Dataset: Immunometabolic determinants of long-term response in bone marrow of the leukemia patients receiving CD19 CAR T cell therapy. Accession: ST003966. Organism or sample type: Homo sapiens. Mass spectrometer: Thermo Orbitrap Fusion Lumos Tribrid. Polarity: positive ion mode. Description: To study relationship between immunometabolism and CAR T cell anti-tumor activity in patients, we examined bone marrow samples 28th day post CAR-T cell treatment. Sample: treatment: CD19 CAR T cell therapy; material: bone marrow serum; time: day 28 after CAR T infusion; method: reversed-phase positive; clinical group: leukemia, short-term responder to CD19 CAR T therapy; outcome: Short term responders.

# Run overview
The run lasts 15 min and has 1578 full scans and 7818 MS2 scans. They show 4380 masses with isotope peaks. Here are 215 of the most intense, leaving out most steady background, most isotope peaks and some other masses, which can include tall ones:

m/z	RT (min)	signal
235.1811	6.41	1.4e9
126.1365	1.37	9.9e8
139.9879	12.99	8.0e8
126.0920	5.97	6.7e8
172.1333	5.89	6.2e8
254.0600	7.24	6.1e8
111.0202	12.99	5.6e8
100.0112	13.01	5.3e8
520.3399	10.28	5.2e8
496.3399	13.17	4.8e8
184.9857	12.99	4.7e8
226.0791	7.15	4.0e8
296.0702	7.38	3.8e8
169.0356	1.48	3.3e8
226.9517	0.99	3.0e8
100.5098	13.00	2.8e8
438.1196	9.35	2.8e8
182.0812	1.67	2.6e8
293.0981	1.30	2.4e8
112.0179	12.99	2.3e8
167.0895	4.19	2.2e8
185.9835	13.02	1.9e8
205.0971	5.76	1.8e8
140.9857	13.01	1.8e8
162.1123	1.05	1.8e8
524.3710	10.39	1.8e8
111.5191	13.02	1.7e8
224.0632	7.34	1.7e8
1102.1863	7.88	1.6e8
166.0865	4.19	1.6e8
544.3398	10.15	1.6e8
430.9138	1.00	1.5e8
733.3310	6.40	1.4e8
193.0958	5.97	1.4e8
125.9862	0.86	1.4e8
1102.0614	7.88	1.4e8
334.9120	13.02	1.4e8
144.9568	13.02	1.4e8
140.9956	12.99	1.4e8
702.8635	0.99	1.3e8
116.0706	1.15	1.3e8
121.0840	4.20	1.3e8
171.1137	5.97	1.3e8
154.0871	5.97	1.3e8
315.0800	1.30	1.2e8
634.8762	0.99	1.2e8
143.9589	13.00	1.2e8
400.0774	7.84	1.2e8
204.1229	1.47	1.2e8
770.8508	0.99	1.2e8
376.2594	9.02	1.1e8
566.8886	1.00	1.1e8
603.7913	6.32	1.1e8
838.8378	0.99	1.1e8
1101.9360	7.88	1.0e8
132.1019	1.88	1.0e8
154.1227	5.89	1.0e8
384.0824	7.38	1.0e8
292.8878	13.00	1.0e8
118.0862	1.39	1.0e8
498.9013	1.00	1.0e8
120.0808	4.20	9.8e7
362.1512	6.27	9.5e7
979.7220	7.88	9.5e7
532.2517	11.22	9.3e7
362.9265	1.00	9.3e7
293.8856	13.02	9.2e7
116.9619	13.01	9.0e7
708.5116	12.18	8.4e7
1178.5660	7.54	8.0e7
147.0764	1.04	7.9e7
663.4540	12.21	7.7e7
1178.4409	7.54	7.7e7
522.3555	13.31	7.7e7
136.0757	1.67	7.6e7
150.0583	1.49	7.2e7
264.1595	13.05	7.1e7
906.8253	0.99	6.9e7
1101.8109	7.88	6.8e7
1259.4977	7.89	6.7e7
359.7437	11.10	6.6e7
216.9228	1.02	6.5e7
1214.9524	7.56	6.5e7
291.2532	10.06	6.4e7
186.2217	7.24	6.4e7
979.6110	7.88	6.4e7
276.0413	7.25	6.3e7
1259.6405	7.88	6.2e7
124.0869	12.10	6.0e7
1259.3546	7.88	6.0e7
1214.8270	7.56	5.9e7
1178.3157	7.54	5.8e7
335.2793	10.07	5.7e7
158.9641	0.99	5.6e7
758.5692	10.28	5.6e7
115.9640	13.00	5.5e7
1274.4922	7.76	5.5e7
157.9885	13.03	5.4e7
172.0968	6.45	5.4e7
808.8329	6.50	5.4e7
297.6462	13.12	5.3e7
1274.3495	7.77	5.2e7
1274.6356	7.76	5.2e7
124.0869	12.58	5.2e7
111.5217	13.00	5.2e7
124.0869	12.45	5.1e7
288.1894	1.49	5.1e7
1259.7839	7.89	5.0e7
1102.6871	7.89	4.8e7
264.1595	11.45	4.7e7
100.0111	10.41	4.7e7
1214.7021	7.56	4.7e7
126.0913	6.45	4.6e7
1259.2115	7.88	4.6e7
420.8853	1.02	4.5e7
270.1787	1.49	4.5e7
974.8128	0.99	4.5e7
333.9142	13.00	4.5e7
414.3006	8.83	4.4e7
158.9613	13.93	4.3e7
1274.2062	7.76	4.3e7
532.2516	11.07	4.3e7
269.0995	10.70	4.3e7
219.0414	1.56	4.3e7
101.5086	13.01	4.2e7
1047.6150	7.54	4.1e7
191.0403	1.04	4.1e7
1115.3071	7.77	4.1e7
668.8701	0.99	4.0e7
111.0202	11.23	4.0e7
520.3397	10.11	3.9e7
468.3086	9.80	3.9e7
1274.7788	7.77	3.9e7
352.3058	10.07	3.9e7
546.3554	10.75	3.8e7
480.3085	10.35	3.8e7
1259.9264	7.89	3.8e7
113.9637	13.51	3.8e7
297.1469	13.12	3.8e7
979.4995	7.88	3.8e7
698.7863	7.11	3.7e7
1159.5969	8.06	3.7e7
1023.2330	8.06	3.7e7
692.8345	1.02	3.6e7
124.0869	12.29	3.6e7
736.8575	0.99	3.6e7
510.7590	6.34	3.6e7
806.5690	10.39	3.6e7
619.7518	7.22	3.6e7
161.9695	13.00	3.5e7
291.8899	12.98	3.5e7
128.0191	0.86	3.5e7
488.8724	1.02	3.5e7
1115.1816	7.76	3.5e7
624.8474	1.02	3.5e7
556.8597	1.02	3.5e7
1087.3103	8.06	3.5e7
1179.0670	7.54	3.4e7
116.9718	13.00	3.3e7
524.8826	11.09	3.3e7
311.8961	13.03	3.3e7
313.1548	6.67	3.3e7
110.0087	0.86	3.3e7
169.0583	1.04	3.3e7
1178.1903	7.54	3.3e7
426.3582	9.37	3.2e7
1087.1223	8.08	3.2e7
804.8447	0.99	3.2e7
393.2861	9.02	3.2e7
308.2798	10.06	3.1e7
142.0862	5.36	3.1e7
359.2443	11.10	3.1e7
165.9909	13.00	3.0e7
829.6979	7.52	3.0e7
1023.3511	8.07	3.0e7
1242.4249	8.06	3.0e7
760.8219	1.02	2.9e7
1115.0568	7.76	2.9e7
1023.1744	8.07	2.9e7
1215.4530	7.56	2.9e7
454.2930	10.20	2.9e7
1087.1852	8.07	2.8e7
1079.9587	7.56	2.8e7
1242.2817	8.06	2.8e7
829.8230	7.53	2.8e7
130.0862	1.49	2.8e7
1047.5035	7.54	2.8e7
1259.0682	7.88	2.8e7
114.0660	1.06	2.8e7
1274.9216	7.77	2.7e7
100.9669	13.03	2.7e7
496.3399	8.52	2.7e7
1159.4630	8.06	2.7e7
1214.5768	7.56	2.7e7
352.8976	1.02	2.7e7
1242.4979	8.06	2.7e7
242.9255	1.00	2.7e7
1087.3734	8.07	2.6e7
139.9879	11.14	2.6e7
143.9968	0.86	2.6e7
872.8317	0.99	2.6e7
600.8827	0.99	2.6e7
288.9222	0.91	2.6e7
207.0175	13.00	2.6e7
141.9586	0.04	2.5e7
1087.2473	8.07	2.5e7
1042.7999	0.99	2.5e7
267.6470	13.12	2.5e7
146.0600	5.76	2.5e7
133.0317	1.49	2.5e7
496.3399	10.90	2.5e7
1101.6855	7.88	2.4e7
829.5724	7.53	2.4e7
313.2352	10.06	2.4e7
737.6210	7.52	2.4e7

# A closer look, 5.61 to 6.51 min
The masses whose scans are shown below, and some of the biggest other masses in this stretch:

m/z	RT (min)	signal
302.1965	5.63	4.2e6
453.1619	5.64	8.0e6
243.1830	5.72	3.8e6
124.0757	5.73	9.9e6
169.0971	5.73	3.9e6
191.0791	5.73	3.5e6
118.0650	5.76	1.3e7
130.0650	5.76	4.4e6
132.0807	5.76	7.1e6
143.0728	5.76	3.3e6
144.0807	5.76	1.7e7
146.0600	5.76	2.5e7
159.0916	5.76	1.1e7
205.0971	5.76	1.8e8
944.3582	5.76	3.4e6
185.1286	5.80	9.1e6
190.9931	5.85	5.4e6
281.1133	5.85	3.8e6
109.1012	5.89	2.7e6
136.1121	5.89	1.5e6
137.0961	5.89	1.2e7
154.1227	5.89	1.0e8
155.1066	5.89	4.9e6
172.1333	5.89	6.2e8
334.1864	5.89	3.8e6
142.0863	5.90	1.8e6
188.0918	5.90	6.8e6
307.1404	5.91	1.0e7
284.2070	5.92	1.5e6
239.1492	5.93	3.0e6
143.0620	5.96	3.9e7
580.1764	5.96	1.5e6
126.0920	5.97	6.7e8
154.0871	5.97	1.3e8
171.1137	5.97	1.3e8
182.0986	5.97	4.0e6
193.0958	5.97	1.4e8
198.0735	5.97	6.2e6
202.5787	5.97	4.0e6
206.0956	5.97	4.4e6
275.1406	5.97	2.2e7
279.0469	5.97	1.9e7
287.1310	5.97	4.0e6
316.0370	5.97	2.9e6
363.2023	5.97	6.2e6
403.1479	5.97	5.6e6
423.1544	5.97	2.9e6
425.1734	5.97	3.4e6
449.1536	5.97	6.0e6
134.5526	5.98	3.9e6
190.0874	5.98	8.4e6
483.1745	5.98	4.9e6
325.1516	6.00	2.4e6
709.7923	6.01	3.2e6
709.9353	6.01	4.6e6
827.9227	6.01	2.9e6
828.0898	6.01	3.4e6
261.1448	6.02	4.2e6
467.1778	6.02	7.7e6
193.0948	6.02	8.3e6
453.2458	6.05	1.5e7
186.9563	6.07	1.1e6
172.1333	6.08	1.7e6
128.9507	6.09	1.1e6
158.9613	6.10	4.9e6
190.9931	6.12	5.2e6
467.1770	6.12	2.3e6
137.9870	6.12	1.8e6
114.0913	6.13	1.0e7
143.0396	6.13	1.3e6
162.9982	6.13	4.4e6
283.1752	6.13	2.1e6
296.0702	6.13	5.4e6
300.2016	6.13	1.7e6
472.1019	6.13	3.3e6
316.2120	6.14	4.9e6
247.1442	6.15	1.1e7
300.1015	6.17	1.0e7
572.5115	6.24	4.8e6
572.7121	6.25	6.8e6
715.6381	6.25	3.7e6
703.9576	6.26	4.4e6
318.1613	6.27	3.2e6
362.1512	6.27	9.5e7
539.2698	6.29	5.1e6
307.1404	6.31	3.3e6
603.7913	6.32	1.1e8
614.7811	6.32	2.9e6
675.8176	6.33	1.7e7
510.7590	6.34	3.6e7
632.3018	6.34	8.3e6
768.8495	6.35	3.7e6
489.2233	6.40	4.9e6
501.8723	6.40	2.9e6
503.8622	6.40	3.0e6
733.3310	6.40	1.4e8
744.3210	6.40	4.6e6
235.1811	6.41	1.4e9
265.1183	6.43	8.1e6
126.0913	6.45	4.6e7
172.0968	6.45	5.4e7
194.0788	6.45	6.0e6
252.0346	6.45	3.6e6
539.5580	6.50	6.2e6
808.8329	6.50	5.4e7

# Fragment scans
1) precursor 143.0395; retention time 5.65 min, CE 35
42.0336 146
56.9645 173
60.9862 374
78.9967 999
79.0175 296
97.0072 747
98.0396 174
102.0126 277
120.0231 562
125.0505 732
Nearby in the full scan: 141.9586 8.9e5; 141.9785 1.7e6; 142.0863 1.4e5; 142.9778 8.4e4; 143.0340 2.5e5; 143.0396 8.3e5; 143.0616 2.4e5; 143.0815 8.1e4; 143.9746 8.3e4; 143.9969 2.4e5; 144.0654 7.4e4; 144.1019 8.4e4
No confident match or formula. The spectrum may be mixed.

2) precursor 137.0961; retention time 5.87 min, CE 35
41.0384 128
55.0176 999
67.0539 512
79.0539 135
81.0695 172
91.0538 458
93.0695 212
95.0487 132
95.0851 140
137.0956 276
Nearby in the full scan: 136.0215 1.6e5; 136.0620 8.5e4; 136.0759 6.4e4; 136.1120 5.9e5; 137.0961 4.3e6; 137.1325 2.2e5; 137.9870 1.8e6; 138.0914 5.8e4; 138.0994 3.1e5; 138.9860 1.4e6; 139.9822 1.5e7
Composition C9H13O+; not identified further. Possibly formed in the source. Estimated probability 0.99.
Assigned peaks: 41.0384 C3H5+ (C6H8O lost); 55.0176 C3H3O+ (C6H10 lost); 67.0539 C5H7+ (C4H6O lost); 79.0539 C6H7+ (C3H6O lost); 81.0695 C6H9+ (C3H4O lost); 91.0538 C7H7+ (C2H6O lost); 93.0695 C7H9+ (C2H4O lost); 95.0487 C6H7O+ (C3H6 lost); 95.0851 C7H11+ (C2H2O lost); 137.0956 C9H13O+ precursor

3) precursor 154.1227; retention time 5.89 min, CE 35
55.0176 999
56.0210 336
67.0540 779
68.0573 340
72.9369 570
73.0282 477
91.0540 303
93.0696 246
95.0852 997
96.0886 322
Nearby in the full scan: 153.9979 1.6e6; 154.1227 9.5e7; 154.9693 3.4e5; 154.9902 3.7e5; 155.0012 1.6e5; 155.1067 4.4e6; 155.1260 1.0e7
Composition C9H16NO+; not identified further. Estimated probability 0.99.
Assigned peaks: 55.0176 C3H3O+ (C6H13N lost); 67.0540 C5H7+ (C4H9NO lost); 91.0540 C7H7+; 93.0696 C7H9+ (C2H7NO lost); 95.0852 C7H11+ (C2H5NO lost)

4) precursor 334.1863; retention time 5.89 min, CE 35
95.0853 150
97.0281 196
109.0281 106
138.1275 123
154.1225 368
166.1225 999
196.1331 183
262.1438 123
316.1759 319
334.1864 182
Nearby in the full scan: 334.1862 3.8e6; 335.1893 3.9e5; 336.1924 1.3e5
C15H28NO7+; most likely C15H27NO7 as [M+H]+. No structure assigned. Estimated probability 0.99.
Assigned peaks: 95.0853 C7H11+; 97.0281 C5H5O2+; 109.0281 C6H5O2+; 138.1275 C9H16N+; 154.1225 C9H16NO+; 166.1225 C10H16NO+; 196.1331 C11H18NO2+; 262.1438 C15H20NO3+; 334.1864 C15H28NO7+ precursor
Chance of each structure for C15H27NO7 [M+H]+: O=C(O)CC1(CNCC(=O)C(O)C(O)C(O)CO)CCCCC1 (in silico) (11%); other (89%)

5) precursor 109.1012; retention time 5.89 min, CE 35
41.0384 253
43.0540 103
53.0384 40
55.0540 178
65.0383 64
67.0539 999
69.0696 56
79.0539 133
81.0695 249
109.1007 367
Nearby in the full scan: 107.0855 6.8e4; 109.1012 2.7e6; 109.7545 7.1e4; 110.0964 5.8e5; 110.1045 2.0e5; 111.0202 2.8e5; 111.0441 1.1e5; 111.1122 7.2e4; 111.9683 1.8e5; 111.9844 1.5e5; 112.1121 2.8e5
Composition C8H13+; not identified further. Possibly formed in the source. Estimated probability 0.99.
Assigned peaks: 41.0384 C3H5+ (C5H8 lost); 43.0540 C3H7+ (C5H6 lost); 53.0384 C4H5+ (C4H8 lost); 55.0540 C4H7+ (C4H6 lost); 65.0383 C5H5+ (C3H8 lost); 67.0539 C5H7+ (C3H6 lost); 69.0696 C5H9+ (C3H4 lost); 79.0539 C6H7+ (C2H6 lost); 81.0695 C6H9+ (C2H4 lost); 109.1007 C8H13+ precursor

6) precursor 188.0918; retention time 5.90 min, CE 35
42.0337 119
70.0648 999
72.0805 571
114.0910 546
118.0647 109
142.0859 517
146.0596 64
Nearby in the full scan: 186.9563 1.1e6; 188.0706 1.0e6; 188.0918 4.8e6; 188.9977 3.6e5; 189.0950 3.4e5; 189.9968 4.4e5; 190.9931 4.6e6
C8H14NO4+; most likely C8H13NO4 as [M+H]+. No structure assigned. Estimated probability 0.94. Class: Carboxylic acids and derivatives.
Assigned peaks: 42.0337 C2H4N+; 70.0648 C4H8N+; 72.0805 C4H10N+; 114.0910 C6H12NO+ (C2H2O3 lost); 142.0859 C7H12NO2+ (CH2O2 lost)
Chance of each structure for C8H13NO4 [M+H]+: CCC(C(=O)O)N1CCC(O)C1=O (in silico) (7%); 2-[(2R,5R)-2,5-dimethyl-3-oxomorpholin-4-yl]acetic acid, CC1OCC(C)N(CC(=O)O)C1=O (3%); other (90%)

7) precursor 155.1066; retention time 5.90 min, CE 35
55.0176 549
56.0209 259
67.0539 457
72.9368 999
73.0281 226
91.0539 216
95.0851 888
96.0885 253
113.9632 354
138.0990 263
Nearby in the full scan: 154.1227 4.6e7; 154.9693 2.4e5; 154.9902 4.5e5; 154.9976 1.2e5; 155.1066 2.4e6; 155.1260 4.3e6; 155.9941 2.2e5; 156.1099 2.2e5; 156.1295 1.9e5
C9H15O2+; most likely C9H14O2 as [M+H]+. No structure assigned. The spectrum may be mixed.

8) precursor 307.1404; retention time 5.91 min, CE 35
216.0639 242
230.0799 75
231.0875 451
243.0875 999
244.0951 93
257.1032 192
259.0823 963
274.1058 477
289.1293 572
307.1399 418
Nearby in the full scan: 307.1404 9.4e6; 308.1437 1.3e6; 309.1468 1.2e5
C14H19N4O4+; most likely C14H18N4O4 as [M+H]+. No structure assigned. Estimated probability 0.99. Class: Phenol ethers.
Assigned peaks: 216.0639 C12H10NO3+ (C2H9N3O lost); 230.0799 C13H12NO3+ (CH7N3O lost); 231.0875 C11H11N4O2+ (C3H8O2 lost); 243.0875 C12H11N4O2+; 257.1032 C13H13N4O2+; 259.0823 C12H11N4O3+; 274.1058 C13H14N4O3+•; 289.1293 C14H17N4O3+ (H2O lost); 307.1399 C14H19N4O4+ precursor
Chance of each structure for C14H18N4O4 [M+H]+: Trimethoprim impurity c, COc1cc(C(O)c2cnc(N)nc2N)cc(OC)c1OC (18%); COc1cc(OC)c(C(O)c2cnc(N)nc2N)cc1OC (in silico) (11%); other (71%)

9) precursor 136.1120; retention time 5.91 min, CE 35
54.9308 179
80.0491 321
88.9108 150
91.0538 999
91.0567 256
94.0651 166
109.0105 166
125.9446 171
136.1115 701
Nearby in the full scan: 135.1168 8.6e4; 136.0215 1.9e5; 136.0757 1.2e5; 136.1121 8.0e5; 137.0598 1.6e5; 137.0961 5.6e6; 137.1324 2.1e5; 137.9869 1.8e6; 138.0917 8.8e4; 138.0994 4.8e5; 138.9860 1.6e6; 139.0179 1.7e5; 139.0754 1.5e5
Composition C9H14N+; not identified further. Estimated probability 0.99.
Assigned peaks: 80.0491 C5H6N+ (C4H8 lost); 91.0538 C7H7+ (C2H7N lost); 94.0651 C6H8N+ (C3H6 lost); 136.1115 C9H14N+ precursor

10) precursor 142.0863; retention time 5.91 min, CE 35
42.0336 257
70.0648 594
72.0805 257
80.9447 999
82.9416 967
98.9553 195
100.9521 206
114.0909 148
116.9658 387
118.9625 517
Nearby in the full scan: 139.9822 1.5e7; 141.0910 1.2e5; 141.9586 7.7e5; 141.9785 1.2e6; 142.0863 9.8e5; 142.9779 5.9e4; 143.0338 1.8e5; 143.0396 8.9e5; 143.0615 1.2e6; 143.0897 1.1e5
Composition C7H12NO2+; not identified further. Some main peaks are unassigned, so the spectrum may be mixed. The spectrum may be mixed.

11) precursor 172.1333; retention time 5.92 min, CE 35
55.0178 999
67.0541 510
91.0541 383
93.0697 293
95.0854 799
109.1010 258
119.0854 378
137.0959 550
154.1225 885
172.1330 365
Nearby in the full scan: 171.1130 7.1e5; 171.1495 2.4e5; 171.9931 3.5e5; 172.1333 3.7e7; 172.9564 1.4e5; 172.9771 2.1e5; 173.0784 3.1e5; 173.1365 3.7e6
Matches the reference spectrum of gabapentin. Formula C9H17NO2, ion [M+H]+, structure NCC1(CC(=O)O)CCCCC1. Class: Organic acids and derivatives > Carboxylic acids and derivatives.
Assigned peaks: 55.0178 C3H3O+; 67.0541 C5H7+; 91.0541 C7H7+; 93.0697 C7H9+; 95.0854 C7H11+ (C2H7NO2 lost); 109.1010 C8H13+ (CH5NO2 lost); 119.0854 C9H11+ (2 H2O + NH3 lost); 137.0959 C9H13O+ (H2O + NH3 lost); 154.1225 C9H16NO+ (H2O lost); 172.1330 C9H18NO2+ precursor

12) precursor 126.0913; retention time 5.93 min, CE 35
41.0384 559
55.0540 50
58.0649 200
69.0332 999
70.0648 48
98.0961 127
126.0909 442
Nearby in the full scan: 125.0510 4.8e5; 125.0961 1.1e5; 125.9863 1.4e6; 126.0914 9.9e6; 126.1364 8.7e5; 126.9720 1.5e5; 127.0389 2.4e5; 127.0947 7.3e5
Composition C7H12NO+; not identified further. Possibly formed in the source. Estimated probability 1.00.
Assigned peaks: 41.0384 C3H5+ (C4H7NO lost); 55.0540 C4H7+ (C3H5NO lost); 58.0649 C3H8N+ (C4H4O lost); 69.0332 C4H5O+ (C3H7N lost); 70.0648 C4H8N+ (C3H4O lost); 98.0961 C6H12N+ (CO lost); 126.0909 C7H12NO+ precursor

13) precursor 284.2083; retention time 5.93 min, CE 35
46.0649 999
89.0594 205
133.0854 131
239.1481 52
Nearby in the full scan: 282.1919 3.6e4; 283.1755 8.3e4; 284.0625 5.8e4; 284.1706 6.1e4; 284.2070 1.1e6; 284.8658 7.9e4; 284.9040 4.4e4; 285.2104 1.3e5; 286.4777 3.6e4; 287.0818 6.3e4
Unassigned.

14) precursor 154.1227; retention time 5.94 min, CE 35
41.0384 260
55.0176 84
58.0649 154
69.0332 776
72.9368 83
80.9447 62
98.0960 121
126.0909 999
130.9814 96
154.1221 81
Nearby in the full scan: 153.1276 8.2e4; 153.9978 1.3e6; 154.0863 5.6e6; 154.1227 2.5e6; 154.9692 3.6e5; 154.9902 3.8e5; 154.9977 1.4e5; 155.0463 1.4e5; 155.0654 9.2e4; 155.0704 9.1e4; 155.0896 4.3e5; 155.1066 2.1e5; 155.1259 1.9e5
Elutes with scan 11, and the two masses fit one molecule, C9H17NO2, as [M+H]+ there and [M+H-H2O]+ here. So this ion is probably C9H16NO+.
Assigned peaks: 41.0384 C3H5+; 55.0176 C3H3O+ (C6H13N lost); 58.0649 C3H8N+ (C6H8O lost); 69.0332 C4H5O+ (C5H11N lost); 98.0960 C6H12N+ (C3H4O lost); 126.0909 C7H12NO+ (C2H4 lost); 154.1221 C9H16NO+ precursor

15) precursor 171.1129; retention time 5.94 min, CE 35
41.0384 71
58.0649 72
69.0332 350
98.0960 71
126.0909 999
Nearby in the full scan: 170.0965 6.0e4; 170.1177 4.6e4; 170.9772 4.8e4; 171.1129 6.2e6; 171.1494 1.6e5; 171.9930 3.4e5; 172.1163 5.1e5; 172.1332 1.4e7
[M+H]+ of Levetiracetam (C8H14N2O2); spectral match. C(CC)(C(N)=O)N1CCCC1=O. Class: Organic acids and derivatives > Carboxylic acids and derivatives.
Assigned peaks: 41.0384 C3H5+; 58.0649 C3H8N+; 69.0332 C4H5O+; 98.0960 C6H12N+ (C2H3NO2 lost); 126.0909 C7H12NO+ (CH3NO lost)

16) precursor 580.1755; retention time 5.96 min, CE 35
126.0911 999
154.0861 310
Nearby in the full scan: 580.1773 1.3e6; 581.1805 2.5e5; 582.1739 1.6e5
Unknown.

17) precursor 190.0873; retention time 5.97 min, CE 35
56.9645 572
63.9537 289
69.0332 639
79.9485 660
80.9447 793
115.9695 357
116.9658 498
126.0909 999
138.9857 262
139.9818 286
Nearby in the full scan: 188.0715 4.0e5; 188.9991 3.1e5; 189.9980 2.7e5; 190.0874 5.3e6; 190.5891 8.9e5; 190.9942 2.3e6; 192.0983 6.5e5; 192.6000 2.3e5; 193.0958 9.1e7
Reads as multiply charged ion. This ion alone may not settle the call. Estimated probability 0.90.

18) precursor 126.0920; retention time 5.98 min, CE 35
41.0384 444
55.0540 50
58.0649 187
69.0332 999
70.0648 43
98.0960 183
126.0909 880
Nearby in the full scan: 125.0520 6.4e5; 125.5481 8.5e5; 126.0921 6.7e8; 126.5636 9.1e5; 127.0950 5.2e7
Level 3: related to the [M+H]+ ion of N-Vinyl-2-pyrrolidone, C=CN1CCCC1=O, with +CH2 (+14.0157 Da). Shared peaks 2, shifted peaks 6. So [M+H]+ of C7H11NO. Suggests one more CH2 (methylated form or homolog).
Assigned peaks: 41.0384 C3H5+ (C4H7NO lost); 55.0540 C4H7+ (C3H5NO lost); 58.0649 C3H8N+ (C4H4O lost); 69.0332 C4H5O+ (C3H7N lost); 70.0648 C4H8N+ (C3H4O lost); 98.0960 C6H12N+ (CO lost); 126.0909 C7H12NO+ precursor

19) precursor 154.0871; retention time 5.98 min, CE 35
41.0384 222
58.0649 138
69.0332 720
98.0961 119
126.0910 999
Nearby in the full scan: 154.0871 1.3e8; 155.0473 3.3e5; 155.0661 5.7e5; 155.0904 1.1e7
Appears at about the same time as scan 15, and the two masses fit one molecule, C8H14N2O2, as [M+H]+ there and [M+H-NH3]+ here. Without that clue: Mass differences fit CO to 126.0910.

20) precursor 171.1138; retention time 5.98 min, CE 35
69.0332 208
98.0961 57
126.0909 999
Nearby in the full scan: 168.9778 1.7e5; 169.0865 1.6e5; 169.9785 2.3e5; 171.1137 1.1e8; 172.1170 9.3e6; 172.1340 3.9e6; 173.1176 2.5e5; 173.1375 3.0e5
Mass differences fit CH3NO to 126.0909.

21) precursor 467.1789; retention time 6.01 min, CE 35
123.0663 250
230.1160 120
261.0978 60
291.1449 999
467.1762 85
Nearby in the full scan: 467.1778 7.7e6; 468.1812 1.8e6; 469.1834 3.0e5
C20H27N4O9+; most likely C20H26N4O9 as [M+H]+. No structure assigned. Estimated probability 0.94. Class: Organooxygen compounds.
Assigned peaks: 123.0663 C5H7N4+; 230.1160 C14H16NO2+; 261.0978 C12H13N4O3+; 291.1449 C14H19N4O3+; 467.1762 C20H27N4O9+ precursor

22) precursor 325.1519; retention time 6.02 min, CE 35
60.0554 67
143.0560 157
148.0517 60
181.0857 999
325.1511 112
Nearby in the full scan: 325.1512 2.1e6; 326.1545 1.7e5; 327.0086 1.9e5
C14H21N4O5+; most likely C14H20N4O5 as [M+H]+. No structure assigned. Estimated probability 0.71.
Assigned peaks: 143.0560 C4H7N4O2+; 181.0857 C10H13O3+; 325.1511 C14H21N4O5+ precursor

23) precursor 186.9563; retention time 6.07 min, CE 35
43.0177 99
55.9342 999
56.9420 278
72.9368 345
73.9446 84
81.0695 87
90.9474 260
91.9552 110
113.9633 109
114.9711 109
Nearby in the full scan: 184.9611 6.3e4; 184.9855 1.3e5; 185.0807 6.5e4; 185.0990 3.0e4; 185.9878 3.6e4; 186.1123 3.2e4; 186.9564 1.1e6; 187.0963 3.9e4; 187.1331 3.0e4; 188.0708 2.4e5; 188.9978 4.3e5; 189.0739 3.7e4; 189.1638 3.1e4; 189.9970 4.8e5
Reads as inorganic or metal-containing ion. Estimated probability 0.80.

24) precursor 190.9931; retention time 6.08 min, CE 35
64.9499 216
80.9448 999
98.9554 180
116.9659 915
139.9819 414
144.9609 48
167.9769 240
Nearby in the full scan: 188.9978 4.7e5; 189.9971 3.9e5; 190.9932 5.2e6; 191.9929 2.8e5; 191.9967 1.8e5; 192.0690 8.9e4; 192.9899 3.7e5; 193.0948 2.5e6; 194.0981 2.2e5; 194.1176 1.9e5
Reads as inorganic or metal-containing ion. Estimated probability 0.80.

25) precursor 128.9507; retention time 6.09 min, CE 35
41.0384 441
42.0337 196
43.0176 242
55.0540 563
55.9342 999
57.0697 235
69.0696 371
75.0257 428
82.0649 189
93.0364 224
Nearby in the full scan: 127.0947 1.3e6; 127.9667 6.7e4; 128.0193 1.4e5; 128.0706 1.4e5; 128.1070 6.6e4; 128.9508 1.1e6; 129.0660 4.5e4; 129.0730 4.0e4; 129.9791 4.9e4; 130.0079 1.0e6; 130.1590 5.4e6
Ion formula probably C2H3Cl2O2+. This spectrum alone may not be enough to confirm it. Some main peaks are unassigned, so the spectrum may be mixed.

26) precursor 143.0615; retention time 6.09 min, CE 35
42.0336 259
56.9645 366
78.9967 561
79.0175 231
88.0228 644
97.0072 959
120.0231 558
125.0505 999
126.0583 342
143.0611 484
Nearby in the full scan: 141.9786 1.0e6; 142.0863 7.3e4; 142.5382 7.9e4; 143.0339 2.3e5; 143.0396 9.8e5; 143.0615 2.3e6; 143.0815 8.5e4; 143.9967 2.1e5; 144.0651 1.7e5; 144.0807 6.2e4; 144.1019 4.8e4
Mass differences fit H2O to 125.0505.

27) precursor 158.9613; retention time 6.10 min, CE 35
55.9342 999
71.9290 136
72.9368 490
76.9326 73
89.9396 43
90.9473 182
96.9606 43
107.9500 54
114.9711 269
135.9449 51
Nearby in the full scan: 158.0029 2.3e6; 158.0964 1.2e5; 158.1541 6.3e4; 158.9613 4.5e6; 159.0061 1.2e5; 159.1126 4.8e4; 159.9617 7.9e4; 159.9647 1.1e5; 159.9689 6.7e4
Reads as salt cluster ion. Estimated probability 0.80.

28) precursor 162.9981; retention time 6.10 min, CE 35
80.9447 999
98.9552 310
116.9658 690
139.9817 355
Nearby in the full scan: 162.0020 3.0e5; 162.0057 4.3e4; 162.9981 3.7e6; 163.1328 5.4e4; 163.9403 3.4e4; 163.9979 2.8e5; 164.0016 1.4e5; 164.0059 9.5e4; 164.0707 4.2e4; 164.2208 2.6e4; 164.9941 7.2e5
Reads as inorganic or metal-containing ion. Estimated probability 0.80.

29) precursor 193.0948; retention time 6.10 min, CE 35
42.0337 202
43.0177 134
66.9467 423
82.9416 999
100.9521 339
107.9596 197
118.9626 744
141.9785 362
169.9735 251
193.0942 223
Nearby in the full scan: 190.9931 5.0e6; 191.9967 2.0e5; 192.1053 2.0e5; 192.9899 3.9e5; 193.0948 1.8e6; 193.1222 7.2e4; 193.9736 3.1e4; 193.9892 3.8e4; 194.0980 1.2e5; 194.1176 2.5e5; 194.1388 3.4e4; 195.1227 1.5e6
Composition C8H14N2NaO2+; not identified further. This ion alone may not settle the call. Some main peaks are unassigned, so the spectrum may be mixed.

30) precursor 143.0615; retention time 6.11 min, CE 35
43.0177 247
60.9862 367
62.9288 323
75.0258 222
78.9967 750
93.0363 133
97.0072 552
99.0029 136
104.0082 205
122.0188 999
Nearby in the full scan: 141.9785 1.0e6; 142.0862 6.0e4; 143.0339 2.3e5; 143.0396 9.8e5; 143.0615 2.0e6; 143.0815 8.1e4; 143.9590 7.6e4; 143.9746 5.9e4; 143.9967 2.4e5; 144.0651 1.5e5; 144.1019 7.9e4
No confident match or formula.

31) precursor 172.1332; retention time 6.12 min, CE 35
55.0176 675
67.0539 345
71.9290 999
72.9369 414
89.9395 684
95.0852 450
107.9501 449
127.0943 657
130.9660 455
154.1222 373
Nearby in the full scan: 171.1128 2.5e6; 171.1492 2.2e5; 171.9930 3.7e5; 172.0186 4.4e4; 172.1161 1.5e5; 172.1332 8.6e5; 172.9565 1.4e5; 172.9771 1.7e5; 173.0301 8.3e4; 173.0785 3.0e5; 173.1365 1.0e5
[M+H]+ of C9H17NO2: gabapentin, NCC1(CC(=O)O)CCCCC1. Some main peaks are unassigned, so the spectrum may be mixed.

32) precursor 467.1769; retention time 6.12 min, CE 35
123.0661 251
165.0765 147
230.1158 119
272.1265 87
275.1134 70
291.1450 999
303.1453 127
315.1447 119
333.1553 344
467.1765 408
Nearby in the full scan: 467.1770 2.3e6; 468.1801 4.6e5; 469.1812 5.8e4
C20H27N4O9+; most likely C20H26N4O9 as [M+H]+. No structure assigned. Estimated probability 0.98.
Assigned peaks: 123.0661 C5H7N4+; 165.0765 C7H9N4O+; 230.1158 C12H14N4O+•; 272.1265 C16H18NO3+; 275.1134 C13H15N4O3+; 291.1450 C14H19N4O3+; 303.1453 C17H21NO4+•; 315.1447 C16H19N4O3+; 333.1553 C16H21N4O4+; 467.1765 C20H27N4O9+ precursor

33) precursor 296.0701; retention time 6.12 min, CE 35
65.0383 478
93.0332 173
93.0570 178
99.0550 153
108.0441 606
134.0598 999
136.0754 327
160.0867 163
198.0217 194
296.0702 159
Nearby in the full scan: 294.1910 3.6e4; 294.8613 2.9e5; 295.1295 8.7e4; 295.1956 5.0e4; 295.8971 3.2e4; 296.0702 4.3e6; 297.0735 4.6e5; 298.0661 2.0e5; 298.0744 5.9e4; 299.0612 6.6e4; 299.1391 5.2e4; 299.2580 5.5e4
C12H13N3O4S, seen as [M+H]+. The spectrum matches Acetyl-sulfamethoxazole, CC(=O)Nc1ccc(S(=O)(=O)Nc2cc(C)on2)cc1 (MSI level 2). Belongs to Benzene and substituted derivatives.
Assigned peaks: 65.0383 C5H5+; 93.0332 C6H5O+; 93.0570 C6H7N+•; 99.0550 C4H7N2O+; 108.0441 C6H6NO+; 134.0598 C8H8NO+; 136.0754 C8H10NO+; 160.0867 C9H10N3+; 198.0217 C8H8NO3S+ (C4H6N2O lost); 296.0702 C12H14N3O4S+ precursor

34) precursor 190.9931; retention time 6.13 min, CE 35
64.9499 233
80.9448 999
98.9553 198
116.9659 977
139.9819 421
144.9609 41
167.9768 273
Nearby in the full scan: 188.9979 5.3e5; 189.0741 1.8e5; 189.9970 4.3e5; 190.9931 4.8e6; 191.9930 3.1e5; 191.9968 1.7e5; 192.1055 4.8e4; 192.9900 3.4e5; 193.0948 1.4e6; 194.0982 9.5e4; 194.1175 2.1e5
Reads as inorganic or metal-containing ion. Estimated probability 0.80.

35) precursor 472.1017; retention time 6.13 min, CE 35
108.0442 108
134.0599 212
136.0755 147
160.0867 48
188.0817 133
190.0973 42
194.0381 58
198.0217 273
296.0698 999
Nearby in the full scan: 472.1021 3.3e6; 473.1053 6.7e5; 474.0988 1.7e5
C18H22N3O10S+; most likely C18H21N3O10S as [M+H]+. No structure assigned. Estimated probability 0.93.
Assigned peaks: 108.0442 C6H6NO+; 134.0599 C8H8NO+; 136.0755 C8H10NO+; 160.0867 C9H10N3+; 188.0817 C10H10N3O+; 190.0973 C10H12N3O+; 194.0381 C8H8N3OS+; 198.0217 C8H8NO3S+; 296.0698 C12H14N3O4S+
Chance of each structure for C18H21N3O10S [M+H]+: CC(=O)Nc1ccc(S(=O)(=O)N(c2cc(C)on2)C2OC(C(=O)O)C(O)C(O)C2O)cc1 (in silico) (18%); CC(=O)Nc1ccc(S(=O)(=O)Nc2cc(CC3OC(C(=O)O)C(O)C(O)C3O)on2)cc1 (in silico) (3%); other (79%)

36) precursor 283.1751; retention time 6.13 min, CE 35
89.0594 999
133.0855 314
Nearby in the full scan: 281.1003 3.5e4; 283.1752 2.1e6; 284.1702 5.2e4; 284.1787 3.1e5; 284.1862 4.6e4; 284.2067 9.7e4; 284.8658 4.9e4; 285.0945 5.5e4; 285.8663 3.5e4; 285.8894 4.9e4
Level 2: Hexaethylene glycol | C12H26O7 | [M+H]+ | C(COCCOCCOCCO)OCCOCCO. (Organic oxygen compounds / Organooxygen compounds).
Assigned peaks: 89.0594 C4H9O2+; 133.0855 C6H13O3+

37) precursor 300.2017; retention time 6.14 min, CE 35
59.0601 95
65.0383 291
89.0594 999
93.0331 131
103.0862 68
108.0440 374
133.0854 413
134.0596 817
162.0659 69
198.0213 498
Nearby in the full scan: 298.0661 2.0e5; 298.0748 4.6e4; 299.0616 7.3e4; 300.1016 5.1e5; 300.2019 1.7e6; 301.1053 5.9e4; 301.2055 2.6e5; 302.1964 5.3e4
Appears at about the same time as scan 36, and together they fit one molecule, C12H26O7, as [M+H]+ there and [M+NH4]+ here. The ion is then C12H30NO7+.
Assigned peaks: 65.0383 C5H5+; 89.0594 C4H9O2+; 93.0331 C6H5O+; 133.0854 C6H13O3+

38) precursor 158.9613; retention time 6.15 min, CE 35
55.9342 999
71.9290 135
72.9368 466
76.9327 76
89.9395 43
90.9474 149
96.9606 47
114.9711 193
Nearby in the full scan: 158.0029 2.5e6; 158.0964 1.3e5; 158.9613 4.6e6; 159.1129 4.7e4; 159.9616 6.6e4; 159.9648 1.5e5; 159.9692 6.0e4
Reads as salt cluster ion. Estimated probability 0.80.

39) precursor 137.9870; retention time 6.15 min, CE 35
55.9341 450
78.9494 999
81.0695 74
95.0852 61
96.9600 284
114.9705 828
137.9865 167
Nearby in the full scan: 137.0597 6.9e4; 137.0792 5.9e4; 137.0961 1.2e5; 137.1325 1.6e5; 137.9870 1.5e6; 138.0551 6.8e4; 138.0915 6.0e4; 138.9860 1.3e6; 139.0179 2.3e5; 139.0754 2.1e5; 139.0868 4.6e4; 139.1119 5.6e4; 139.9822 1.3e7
No annotation.

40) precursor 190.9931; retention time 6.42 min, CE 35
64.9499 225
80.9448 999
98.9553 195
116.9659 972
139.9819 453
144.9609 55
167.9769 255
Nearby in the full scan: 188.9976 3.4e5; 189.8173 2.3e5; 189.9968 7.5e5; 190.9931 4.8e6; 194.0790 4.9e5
Reads as inorganic or metal-containing ion. Estimated probability 0.80.

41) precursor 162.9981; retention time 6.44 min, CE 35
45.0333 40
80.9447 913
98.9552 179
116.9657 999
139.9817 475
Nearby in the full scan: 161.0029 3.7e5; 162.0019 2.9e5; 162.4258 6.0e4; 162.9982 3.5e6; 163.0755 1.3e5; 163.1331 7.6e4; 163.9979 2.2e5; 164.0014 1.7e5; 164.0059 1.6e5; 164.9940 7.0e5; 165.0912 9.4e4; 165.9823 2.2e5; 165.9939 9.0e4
Reads as inorganic or metal-containing ion. Estimated probability 0.80.

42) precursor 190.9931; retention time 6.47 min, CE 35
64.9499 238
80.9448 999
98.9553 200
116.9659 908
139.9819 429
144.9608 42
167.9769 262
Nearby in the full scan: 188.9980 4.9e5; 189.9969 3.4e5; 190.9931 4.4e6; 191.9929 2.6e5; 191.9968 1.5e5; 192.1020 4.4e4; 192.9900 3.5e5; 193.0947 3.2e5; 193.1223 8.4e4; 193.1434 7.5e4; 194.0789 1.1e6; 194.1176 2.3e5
Reads as inorganic or metal-containing ion. Estimated probability 0.80.

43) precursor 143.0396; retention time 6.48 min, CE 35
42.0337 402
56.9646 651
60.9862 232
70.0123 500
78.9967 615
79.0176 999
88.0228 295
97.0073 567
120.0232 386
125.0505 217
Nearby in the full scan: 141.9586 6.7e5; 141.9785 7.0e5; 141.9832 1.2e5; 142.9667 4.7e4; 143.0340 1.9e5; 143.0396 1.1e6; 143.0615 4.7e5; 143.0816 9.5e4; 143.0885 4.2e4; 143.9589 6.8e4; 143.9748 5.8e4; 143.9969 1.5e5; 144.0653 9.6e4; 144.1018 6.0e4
Unknown.

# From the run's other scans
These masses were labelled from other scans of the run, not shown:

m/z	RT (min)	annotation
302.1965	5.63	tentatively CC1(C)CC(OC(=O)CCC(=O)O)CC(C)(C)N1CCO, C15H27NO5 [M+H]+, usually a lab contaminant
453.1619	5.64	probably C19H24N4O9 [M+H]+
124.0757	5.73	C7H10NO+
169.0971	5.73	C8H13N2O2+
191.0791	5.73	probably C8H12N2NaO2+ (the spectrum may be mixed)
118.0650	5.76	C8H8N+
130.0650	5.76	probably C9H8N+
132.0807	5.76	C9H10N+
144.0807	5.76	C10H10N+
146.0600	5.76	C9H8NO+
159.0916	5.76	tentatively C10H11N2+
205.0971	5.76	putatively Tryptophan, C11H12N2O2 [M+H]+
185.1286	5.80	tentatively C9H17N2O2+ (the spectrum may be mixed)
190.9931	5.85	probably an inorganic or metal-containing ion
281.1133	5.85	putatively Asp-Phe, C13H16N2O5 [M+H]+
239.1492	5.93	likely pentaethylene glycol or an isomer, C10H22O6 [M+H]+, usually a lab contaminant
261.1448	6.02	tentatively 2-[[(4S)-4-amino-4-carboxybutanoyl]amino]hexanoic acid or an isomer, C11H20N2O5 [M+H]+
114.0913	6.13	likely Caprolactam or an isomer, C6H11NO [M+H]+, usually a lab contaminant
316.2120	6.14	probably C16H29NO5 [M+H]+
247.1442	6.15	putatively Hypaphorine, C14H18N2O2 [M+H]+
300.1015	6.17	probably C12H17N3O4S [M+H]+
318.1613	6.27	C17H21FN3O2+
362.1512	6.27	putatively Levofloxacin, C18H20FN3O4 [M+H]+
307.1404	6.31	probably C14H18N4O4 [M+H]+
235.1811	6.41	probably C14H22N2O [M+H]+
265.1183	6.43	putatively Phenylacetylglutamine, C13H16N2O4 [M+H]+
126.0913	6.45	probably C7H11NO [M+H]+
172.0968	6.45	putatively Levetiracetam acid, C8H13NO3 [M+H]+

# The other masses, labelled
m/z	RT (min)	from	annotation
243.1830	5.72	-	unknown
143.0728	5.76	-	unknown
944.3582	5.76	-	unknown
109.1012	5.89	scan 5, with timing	C8H13+, probably an in-source fragment of the molecule that gives 172.1333 (putatively gabapentin)
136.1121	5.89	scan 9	C9H14N+
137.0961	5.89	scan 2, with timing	C9H13O+, probably an in-source fragment of the molecule that gives 172.1333 (putatively gabapentin)
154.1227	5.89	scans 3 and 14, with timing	probably [M+H-H2O]+ of the molecule that gives 172.1333 (putatively gabapentin)
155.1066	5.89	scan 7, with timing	probably [M+H-NH3]+ of the molecule that gives 172.1333 (putatively gabapentin)
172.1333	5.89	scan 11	putatively gabapentin, C9H17NO2 [M+H]+
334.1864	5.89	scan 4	probably C15H27NO7 [M+H]+
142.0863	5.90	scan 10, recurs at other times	probably C7H12NO2+ (the spectrum may be mixed) (perhaps background, or a peak's tail)
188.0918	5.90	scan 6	probably C8H13NO4 [M+H]+
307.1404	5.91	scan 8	probably C14H18N4O4 [M+H]+
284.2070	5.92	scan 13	unknown
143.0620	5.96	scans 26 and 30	unknown
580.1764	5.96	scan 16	unknown
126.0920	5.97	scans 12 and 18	probably C7H11NO [M+H]+
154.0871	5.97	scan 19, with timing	probably [M+H-NH3]+ of the molecule that gives 171.1137 (putatively Levetiracetam)
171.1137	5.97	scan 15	putatively Levetiracetam, C8H14N2O2 [M+H]+
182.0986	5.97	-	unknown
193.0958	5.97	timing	probably [M+Na]+ of the molecule that gives 171.1137 (putatively Levetiracetam)
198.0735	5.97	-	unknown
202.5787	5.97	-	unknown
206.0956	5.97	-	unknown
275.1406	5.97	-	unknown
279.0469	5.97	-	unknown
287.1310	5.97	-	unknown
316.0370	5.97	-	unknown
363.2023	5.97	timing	probably [2M+Na]+ of the molecule that gives 171.1137 (putatively Levetiracetam)
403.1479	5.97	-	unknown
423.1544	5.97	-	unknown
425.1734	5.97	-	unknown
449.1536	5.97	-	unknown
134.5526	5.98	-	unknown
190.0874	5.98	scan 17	probably a multiply charged ion
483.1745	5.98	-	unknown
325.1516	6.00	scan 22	probably C14H20N4O5 [M+H]+
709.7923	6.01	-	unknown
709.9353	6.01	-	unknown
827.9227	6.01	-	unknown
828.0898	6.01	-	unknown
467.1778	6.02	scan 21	probably C20H26N4O9 [M+H]+
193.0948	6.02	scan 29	probably C8H14N2NaO2+ (the spectrum may be mixed)
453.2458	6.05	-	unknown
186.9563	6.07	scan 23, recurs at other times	probably an inorganic or metal-containing ion (perhaps background, or a peak's tail)
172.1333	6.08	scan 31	likely gabapentin, C9H17NO2 [M+H]+ (the spectrum may be mixed)
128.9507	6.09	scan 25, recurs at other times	tentatively C2H3Cl2O2+ (the spectrum may be mixed) (perhaps background, or a peak's tail)
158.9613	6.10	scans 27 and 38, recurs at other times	probably a salt cluster ion (perhaps background, or a peak's tail)
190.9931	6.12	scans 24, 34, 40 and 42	probably an inorganic or metal-containing ion
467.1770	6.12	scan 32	probably C20H26N4O9 [M+H]+
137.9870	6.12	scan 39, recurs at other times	unknown (perhaps background, or a peak's tail)
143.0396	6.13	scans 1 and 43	unknown
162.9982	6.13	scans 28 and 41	probably an inorganic or metal-containing ion
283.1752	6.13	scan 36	putatively Hexaethylene glycol, C12H26O7 [M+H]+, usually a lab contaminant
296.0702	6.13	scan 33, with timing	putatively Acetyl-sulfamethoxazole, C12H13N3O4S [M+H]+, though it may just be an in-source fragment of the molecule that gives 472.1019 (C18H21N3O10S)
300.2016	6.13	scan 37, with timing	probably [M+NH4]+ of the molecule that gives 283.1752 (putatively Hexaethylene glycol), usually a lab contaminant
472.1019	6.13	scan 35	probably C18H21N3O10S [M+H]+
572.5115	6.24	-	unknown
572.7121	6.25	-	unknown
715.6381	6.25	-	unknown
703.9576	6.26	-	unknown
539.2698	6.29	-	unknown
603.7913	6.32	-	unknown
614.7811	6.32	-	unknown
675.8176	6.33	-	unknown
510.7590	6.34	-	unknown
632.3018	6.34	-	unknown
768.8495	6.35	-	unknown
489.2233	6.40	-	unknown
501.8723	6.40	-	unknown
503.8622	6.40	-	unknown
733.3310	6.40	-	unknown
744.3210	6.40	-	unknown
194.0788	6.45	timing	probably [M+Na]+ of the molecule that gives 172.0968 (putatively Levetiracetam acid)
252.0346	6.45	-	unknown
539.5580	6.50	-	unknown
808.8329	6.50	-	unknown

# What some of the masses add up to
- At 5.89 min, 5 masses probably come from one molecule, putatively gabapentin (C9H17NO2): 172.1333 [M+H]+, 154.1227 [M+H-H2O]+, 155.1066 [M+H-NH3]+, 109.1012 fragment and 137.0961 fragment.
- At 5.97 min, 4 masses probably come from one molecule, putatively Levetiracetam (C8H14N2O2): 171.1137 [M+H]+, 193.0958 [M+Na]+, 363.2023 [2M+Na]+ and 154.0871 [M+H-NH3]+.
- At 6.13 min, 2 masses probably come from one molecule, putatively Hexaethylene glycol (C12H26O7), usually a lab contaminant: 283.1752 [M+H]+ and 300.2016 [M+NH4]+.
- At 6.45 min, 2 masses probably come from one molecule, putatively Levetiracetam acid (C8H13NO3): 172.0968 [M+H]+ and 194.0788 [M+Na]+.